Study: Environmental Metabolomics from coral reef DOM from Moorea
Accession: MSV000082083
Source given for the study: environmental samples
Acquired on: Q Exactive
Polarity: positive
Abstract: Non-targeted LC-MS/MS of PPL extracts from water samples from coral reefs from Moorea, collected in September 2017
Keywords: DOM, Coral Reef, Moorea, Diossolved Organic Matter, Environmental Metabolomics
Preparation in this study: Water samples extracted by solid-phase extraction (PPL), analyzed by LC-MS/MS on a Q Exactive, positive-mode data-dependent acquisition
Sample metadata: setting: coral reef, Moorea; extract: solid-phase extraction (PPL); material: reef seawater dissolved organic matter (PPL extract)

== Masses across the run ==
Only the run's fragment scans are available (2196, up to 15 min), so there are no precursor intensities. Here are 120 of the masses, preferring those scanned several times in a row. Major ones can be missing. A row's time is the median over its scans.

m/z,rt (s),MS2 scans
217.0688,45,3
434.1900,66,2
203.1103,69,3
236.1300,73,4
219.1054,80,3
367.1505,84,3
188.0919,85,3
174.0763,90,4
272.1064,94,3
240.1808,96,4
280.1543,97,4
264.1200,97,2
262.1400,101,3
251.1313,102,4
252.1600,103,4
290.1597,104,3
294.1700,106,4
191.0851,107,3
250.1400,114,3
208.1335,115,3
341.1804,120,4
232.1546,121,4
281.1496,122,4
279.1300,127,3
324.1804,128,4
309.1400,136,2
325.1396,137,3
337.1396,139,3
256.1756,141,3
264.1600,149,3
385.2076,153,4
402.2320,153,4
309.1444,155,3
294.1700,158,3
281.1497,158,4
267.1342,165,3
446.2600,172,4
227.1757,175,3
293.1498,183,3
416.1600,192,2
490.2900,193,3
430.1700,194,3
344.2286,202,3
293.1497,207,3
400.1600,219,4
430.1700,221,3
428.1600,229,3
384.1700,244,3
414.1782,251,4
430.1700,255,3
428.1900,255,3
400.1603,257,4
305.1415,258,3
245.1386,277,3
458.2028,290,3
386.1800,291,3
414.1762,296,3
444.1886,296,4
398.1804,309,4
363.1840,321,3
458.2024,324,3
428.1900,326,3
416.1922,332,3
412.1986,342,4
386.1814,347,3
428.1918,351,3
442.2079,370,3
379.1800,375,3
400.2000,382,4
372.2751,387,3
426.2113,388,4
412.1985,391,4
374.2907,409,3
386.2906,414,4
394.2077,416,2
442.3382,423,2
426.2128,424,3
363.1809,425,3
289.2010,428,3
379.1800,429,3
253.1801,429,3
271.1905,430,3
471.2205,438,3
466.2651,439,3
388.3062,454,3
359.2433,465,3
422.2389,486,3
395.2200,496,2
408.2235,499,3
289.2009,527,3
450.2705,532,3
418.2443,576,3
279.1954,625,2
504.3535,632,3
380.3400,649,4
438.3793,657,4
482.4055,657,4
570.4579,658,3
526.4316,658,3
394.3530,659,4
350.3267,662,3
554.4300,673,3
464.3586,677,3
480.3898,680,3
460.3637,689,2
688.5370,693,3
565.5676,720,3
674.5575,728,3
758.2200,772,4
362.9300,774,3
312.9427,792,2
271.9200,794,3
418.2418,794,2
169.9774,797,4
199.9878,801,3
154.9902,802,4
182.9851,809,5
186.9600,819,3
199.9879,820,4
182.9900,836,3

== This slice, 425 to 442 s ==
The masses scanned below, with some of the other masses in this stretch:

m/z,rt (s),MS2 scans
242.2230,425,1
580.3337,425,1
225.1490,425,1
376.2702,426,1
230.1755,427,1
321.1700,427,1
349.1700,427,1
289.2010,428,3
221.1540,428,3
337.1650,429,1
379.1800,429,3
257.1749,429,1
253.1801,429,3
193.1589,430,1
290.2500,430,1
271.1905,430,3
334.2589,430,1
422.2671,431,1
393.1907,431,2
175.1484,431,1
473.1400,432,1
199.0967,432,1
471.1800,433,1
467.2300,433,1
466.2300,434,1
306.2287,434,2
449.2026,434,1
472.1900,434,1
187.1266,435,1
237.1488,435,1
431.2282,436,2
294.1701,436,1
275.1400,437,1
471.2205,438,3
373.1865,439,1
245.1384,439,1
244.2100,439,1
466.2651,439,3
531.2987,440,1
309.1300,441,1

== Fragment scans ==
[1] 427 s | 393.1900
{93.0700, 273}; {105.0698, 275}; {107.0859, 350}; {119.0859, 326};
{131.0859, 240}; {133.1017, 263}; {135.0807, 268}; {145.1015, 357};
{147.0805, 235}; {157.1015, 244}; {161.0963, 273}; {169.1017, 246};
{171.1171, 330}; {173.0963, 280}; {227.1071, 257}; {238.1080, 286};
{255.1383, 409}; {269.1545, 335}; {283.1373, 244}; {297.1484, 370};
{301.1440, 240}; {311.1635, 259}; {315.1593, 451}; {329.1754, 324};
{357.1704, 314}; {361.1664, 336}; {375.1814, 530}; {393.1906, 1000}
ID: Ion C21H29O7+, likely [M+H]+ of C21H28O7; structure open.
Peaks:
- 93.0700: C7H9+
- 105.0698: C8H9+
- 107.0859: C8H11+
- 119.0859: C9H11+
- 131.0859: C10H11+
- 133.1017: C10H13+
- 135.0807: C9H11O+
- 145.1015: C11H13+
- 147.0805: C10H11O+
- 157.1015: C12H13+
- 161.0963: C11H13O+
- 169.1017: C13H13+
- 171.1171: C13H15+
- 173.0963: C12H13O+
- 227.1071: C15H15O2+
- 255.1383: C17H19O2+
- 269.1545: C18H21O2+
- 297.1484: C19H21O3+
- 301.1440: C18H21O4+ (loss of C3H8O3)
- 311.1635: C20H23O3+
- 315.1593: C19H23O4+ (loss of C2H6O3)
- 329.1754: C20H25O4+ (loss of CH2O2 + H2O)
- 357.1704: C21H25O5+ (loss of 2 H2O)
- 375.1814: C21H27O6+ (loss of H2O)
- 393.1906: C21H29O7+ (precursor)

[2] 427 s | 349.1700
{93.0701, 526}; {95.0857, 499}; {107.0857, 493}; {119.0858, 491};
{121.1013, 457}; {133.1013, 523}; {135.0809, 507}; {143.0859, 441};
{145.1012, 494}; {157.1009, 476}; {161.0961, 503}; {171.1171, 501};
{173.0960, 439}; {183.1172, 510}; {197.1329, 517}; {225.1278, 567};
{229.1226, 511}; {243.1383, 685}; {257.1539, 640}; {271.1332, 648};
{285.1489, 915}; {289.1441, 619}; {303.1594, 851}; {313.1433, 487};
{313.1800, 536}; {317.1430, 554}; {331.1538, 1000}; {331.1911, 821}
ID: Likely calcium adduct ion: CaC15H32NO3Cl+.

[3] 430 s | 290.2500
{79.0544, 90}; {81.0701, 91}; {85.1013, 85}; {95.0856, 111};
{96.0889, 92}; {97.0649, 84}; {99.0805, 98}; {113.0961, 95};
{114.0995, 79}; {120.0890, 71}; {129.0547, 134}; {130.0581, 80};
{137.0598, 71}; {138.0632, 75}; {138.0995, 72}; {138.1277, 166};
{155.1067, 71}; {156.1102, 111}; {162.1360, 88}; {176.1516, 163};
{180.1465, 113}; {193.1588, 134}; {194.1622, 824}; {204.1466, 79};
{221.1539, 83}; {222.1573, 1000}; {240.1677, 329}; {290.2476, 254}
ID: Fragments with one fitting formula: 85.1013 C6H13+, 81.0701 C6H9+, 79.0544 C6H7+.

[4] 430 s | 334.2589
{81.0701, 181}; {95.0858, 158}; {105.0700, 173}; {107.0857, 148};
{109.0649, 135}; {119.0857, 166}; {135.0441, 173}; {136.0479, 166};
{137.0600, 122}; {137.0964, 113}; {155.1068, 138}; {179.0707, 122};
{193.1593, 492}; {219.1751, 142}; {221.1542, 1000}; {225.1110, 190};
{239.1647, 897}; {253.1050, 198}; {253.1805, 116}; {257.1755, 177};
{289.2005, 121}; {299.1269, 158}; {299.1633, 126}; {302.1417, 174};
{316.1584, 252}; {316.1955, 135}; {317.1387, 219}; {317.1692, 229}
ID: Ion C17H36NO5+, likely [M+NH4]+ of C17H32O5; structure open. This scan alone may not settle the call.
Peaks:
- 81.0701: C6H9+
- 95.0858: C7H11+
- 105.0700: C8H9+
- 107.0857: C8H11+
- 109.0649: C7H9O+
- 119.0857: C9H11+
- 135.0441: C8H7O2+
- 137.0600: C8H9O2+
- 137.0964: C9H13O+
- 155.1068: C9H15O2+
- 219.1751: C15H23O+
- 221.1542: C14H21O2+
- 239.1647: C14H23O3+
- 253.1805: C15H25O3+
- 257.1755: C14H25O4+
- 289.2005: C15H29O5+ (loss of C2H7N)

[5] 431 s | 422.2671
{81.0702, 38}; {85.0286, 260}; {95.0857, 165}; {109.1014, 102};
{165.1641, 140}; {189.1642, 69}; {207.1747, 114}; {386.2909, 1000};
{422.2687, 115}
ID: Losses from the precursor: HCl to 386.2909. Fragments with one fitting formula: 165.1641 C12H21+, 109.1014 C8H13+, 95.0857 C7H11+, 85.0286 C4H5O2+.

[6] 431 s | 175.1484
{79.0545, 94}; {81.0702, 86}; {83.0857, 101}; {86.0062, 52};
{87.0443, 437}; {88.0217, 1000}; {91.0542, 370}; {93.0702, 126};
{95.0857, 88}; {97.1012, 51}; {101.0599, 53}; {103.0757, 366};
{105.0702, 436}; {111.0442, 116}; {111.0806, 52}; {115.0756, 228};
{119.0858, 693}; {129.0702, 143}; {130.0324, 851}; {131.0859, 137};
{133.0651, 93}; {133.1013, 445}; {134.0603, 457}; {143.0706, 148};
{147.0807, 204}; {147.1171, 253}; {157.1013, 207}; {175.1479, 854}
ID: Composition C13H19+; not identified further.

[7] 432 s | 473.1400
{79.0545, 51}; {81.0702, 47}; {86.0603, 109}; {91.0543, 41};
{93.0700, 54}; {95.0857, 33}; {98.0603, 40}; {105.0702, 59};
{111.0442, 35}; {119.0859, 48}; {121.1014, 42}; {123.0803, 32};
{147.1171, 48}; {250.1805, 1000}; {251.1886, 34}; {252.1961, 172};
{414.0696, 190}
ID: Candidate ion formulas, none certain: C19H25N2O12+, score 0.24. Fragments with one fitting formula: 105.0702 C8H9+, 93.0700 C7H9+, 86.0603 C4H8NO+, 79.0545 C6H7+.

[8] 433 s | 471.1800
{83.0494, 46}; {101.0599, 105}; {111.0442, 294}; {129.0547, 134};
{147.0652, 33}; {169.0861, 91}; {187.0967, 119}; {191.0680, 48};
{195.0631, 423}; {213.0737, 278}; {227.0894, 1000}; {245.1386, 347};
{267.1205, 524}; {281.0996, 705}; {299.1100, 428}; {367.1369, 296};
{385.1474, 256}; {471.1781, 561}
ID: Fragments with one fitting formula: 169.0861 C9H13O3+, 129.0547 C6H9O3+, 111.0442 C6H7O2+, 101.0599 C5H9O2+.

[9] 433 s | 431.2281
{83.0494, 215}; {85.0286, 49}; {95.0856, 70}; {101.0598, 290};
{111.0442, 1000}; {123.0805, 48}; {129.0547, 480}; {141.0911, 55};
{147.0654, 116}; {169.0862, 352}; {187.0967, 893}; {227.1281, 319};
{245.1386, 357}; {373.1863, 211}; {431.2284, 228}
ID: Ion C21H35O9+, likely [M+H]+ of C21H34O9; structure open.
Peaks:
- 83.0494: C5H7O+
- 85.0286: C4H5O2+
- 95.0856: C7H11+
- 101.0598: C5H9O2+
- 111.0442: C6H7O2+
- 123.0805: C8H11O+
- 129.0547: C6H9O3+
- 141.0911: C8H13O2+
- 147.0654: C6H11O4+
- 169.0862: C9H13O3+
- 187.0967: C9H15O4+
- 227.1281: C12H19O4+
- 245.1386: C12H21O5+
- 373.1863: C18H29O8+ (loss of C3H6O)
- 431.2284: C21H35O9+ (precursor)

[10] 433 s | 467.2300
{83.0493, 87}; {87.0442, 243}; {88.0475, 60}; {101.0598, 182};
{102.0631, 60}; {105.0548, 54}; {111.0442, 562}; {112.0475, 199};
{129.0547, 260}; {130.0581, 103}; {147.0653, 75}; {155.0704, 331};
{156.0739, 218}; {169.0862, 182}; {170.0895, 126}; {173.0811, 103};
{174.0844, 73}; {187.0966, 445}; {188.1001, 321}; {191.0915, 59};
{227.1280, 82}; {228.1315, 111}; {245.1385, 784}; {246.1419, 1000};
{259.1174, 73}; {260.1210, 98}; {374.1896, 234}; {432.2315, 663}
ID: Fragments with one fitting formula: 173.0811 C8H13O4+, 169.0862 C9H13O3+, 155.0704 C8H11O3+, 147.0653 C6H11O4+, 129.0547 C6H9O3+, 111.0442 C6H7O2+, 105.0548 C4H9O3+, 101.0598 C5H9O2+, 87.0442 C4H7O2+, 83.0493 C5H7O+.

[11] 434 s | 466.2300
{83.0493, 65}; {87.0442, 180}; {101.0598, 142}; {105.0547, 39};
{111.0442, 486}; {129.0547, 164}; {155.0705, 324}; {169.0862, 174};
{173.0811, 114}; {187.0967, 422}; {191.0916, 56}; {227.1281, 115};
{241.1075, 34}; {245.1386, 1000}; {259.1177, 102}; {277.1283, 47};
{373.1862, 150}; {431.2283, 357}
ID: Tentative composition C20H36NO11+.
Peaks:
- 83.0493: C5H7O+
- 87.0442: C4H7O2+
- 101.0598: C5H9O2+
- 111.0442: C6H7O2+
- 129.0547: C6H9O3+
- 155.0705: C8H11O3+
- 169.0862: C9H13O3+
- 173.0811: C8H13O4+
- 187.0967: C9H15O4+
- 191.0916: C8H15O5+
- 227.1281: C12H19O4+
- 245.1386: C12H21O5+
- 259.1177: C12H19O6+
- 277.1283: C12H21O7+
- 373.1862: C18H29O8+ (loss of C2H7NO3)
Ranked candidates for C20H32O11 [M+NH4]+:
- CC(O)CC(=O)OC(C)CC(=O)OC(C)CC(=O)OC(C)CC(=O)OC(C)CC(=O)O: 36%
- something else: 64%

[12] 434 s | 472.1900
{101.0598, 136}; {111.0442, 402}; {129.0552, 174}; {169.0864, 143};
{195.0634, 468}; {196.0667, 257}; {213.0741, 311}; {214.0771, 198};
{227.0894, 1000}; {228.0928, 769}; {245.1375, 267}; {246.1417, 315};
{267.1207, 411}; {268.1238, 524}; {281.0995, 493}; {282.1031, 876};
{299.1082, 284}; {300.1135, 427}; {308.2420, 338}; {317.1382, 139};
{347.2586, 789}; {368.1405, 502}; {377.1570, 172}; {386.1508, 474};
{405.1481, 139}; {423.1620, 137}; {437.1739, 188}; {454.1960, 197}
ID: Fragments with one fitting formula: 169.0864 C9H13O3+, 129.0552 C6H9O3+, 111.0442 C6H7O2+, 101.0598 C5H9O2+.

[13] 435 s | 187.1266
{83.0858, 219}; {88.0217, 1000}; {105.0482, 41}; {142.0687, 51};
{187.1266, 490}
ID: Likely 3-cyclohexyl-1,1-dimethylthiourea, CN(C)C(=S)NC1CCCCC1 (C9H18N2S, [M+H]+).
Peaks:
- 83.0858: C6H11+
- 88.0217: C3H6NS+ (loss of C6H13N)
- 105.0482: C3H9N2S+ (loss of C6H10)
- 142.0687: C7H12NS+ (loss of C2H7N)
- 187.1266: C9H19N2S+ (precursor)
Ranked candidates for C9H18N2S [M+H]+:
- 3-cyclohexyl-1,1-dimethylthiourea, CN(C)C(=S)NC1CCCCC1: 76%
- something else: 24%

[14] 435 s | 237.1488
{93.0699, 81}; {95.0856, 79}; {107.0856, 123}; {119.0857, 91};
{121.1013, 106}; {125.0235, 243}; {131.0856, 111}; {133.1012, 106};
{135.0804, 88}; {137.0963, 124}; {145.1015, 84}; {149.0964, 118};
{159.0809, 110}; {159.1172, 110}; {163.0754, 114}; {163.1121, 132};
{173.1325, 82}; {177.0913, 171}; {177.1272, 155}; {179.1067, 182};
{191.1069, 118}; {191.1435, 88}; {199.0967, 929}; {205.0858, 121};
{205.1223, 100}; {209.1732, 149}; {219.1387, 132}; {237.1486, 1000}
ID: Ion C14H21O3+, likely [M+H]+ of C14H20O3; structure open.
Peaks:
- 93.0699: C7H9+
- 95.0856: C7H11+
- 107.0856: C8H11+
- 119.0857: C9H11+
- 121.1013: C9H13+
- 125.0235: C6H5O3+
- 131.0856: C10H11+
- 133.1012: C10H13+
- 135.0804: C9H11O+
- 137.0963: C9H13O+
- 145.1015: C11H13+ (loss of C3H8O3)
- 149.0964: C10H13O+ (loss of C4H8O2)
- 159.0809: C11H11O+
- 159.1172: C12H15+ (loss of C2H6O3)
- 163.0754: C10H11O2+ (loss of C4H10O)
- 163.1121: C11H15O+ (loss of C3H6O2)
- 173.1325: C13H17+ (loss of CH2O2 + H2O)
- 177.0913: C11H13O2+ (loss of C3H8O)
- 177.1272: C12H17O+ (loss of C2H4O2)
- 179.1067: C11H15O2+ (loss of C3H6O)
- 191.1069: C12H15O2+ (loss of C2H6O)
- 191.1435: C13H19O+ (loss of CH2O2)
- 205.1223: C13H17O2+ (loss of CH4O)
- 219.1387: C14H19O2+ (loss of H2O)
- 237.1486: C14H21O3+ (precursor)

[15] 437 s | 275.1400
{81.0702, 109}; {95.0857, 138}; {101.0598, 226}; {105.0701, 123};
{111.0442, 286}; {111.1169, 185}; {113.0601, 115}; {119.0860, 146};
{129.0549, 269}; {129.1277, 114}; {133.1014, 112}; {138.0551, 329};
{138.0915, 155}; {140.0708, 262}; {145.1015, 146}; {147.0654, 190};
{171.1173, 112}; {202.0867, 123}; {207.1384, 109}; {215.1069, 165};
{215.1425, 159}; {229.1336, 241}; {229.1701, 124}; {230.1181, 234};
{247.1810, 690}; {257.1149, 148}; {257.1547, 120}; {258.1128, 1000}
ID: Tentative composition C15H19N2O3+.
Peaks:
- 81.0702: C6H9+
- 95.0857: C7H11+
- 101.0598: C5H9O2+
- 105.0701: C8H9+
- 111.0442: C6H7O2+
- 111.1169: C8H15+
- 113.0601: C6H9O2+
- 119.0860: C9H11+
- 129.0549: C6H9O3+
- 133.1014: C10H13+
- 138.0551: C7H8NO2+
- 138.0915: C8H12NO+
- 140.0708: C7H10NO2+
- 145.1015: C11H13+
- 171.1173: C13H15+
- 202.0867: C12H12NO2+ (loss of C3H7NO)
- 207.1384: C13H19O2+ (loss of C2N2O)
- 215.1069: C14H15O2+ (loss of CH4N2O)
- 229.1336: C14H17N2O+ (loss of CH2O2)
- 230.1181: C14H16NO2+ (loss of CH3NO)
- 258.1128: C15H16NO3+ (loss of NH3)

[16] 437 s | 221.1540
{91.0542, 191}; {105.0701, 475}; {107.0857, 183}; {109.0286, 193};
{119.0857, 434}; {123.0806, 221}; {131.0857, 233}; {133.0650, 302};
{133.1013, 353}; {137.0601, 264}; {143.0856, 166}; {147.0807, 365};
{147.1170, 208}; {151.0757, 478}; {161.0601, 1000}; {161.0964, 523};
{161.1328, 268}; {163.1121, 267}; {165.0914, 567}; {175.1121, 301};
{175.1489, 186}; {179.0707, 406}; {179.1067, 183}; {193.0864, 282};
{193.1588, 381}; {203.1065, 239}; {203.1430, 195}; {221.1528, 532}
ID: Composition C14H21O2+; not identified further.
Peaks:
- 91.0542: C7H7+
- 105.0701: C8H9+
- 107.0857: C8H11+
- 109.0286: C6H5O2+
- 119.0857: C9H11+
- 123.0806: C8H11O+ (loss of C6H10O)
- 131.0857: C10H11+ (loss of C4H10O2)
- 133.0650: C9H9O+ (loss of C5H12O)
- 133.1013: C10H13+ (loss of C4H8O2)
- 137.0601: C8H9O2+ (loss of C6H12)
- 143.0856: C11H11+
- 147.0807: C10H11O+ (loss of C4H10O)
- 147.1170: C11H15+ (loss of C3H6O2)
- 151.0757: C9H11O2+ (loss of C5H10)
- 161.0964: C11H13O+ (loss of C3H8O)
- 161.1328: C12H17+ (loss of C2H4O2)
- 163.1121: C11H15O+ (loss of C3H6O)
- 165.0914: C10H13O2+ (loss of C4H8)
- 175.1121: C12H15O+ (loss of C2H6O)
- 175.1489: C13H19+ (loss of CH2O2)
- 179.1067: C11H15O2+ (loss of C3H6)
- 193.1588: C13H21O+ (loss of CO)
- 203.1430: C14H19O+ (loss of H2O)
- 221.1528: C14H21O2+ (precursor)

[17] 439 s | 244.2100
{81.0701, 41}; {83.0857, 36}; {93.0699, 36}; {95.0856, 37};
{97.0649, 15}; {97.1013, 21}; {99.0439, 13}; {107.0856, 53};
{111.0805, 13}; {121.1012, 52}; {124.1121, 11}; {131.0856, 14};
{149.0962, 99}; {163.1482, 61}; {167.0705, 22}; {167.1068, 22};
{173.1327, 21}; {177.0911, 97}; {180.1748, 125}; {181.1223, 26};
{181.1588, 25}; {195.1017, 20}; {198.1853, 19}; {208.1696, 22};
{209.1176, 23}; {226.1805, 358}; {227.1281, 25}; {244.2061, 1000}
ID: Fragments with one fitting formula: 97.1013 C7H13+, 83.0857 C6H11+.

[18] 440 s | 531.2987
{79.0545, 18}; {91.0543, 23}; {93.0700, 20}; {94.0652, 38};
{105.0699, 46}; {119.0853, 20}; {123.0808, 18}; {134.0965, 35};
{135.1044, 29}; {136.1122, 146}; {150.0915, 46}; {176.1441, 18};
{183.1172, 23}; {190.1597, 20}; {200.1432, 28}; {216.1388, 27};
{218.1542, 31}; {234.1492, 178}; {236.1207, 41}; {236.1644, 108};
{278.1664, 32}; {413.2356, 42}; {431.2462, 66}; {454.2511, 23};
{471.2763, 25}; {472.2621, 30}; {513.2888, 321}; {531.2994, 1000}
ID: Candidate ion formulas, none certain: C30H44ClN2O4+, score 0.21. Losses from the precursor: H2O to 513.2888. Fragments with one fitting formula: 150.0915 C9H12NO+, 136.1122 C9H14N+, 134.0965 C9H12N+, 123.0808 C8H11O+, 119.0853 C9H11+, 105.0699 C8H9+, 94.0652 C6H8N+, 93.0700 C7H9+, 91.0543 C7H7+, 79.0545 C6H7+.

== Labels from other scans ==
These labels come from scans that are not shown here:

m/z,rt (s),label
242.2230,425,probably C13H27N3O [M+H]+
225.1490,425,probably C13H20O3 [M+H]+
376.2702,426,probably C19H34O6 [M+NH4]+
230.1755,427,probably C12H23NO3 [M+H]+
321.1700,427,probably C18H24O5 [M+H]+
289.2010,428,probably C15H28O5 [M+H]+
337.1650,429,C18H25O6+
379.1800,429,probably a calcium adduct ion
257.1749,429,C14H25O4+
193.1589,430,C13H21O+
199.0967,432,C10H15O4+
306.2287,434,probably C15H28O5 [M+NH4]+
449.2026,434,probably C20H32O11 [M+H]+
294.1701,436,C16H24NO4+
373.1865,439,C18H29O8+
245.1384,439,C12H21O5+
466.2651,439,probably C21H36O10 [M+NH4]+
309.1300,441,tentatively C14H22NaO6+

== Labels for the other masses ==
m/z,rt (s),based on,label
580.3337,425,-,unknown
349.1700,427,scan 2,probably a calcium adduct ion
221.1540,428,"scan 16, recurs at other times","C14H21O2+ (perhaps background, or a peak's tail)"
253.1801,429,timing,probably [M+H-2H2O]+ of the molecule that gives 289.2010 (C15H28O5)
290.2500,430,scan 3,unknown
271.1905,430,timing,probably [M+H-H2O]+ of the molecule that gives 289.2010 (C15H28O5)
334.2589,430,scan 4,probably C17H32O5 [M+NH4]+
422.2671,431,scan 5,unknown
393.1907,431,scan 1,probably C21H28O7 [M+H]+
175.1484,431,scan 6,probably C13H19+
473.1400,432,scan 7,unknown
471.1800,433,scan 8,unknown
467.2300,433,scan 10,unknown
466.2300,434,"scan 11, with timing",probably [M+NH4]+ of the molecule that gives 449.2026 (C20H32O11)
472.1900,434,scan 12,unknown
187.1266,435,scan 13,"likely 3-cyclohexyl-1,1-dimethylthiourea, C9H18N2S [M+H]+"
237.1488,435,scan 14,probably C14H20O3 [M+H]+
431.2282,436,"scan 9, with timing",probably [M+H-H2O]+ of the molecule that gives 466.2651 (C21H36O10)
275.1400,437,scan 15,tentatively C15H19N2O3+
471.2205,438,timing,probably [M+Na]+ of the molecule that gives 466.2651 (C21H36O10)
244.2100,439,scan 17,unknown
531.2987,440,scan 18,unknown

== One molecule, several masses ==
- At 428 s, 3 masses probably come from one molecule, C15H28O5: 289.2010 [M+H]+, 271.1905 [M+H-H2O]+ and 253.1801 [M+H-2H2O]+.
- At 434 s, 2 masses probably come from one molecule, C20H32O11: 449.2026 [M+H]+ and 466.2300 [M+NH4]+.
- At 439 s, 3 masses probably come from one molecule, C21H36O10: 466.2651 [M+NH4]+, 471.2205 [M+Na]+ and 431.2282 [M+H-H2O]+.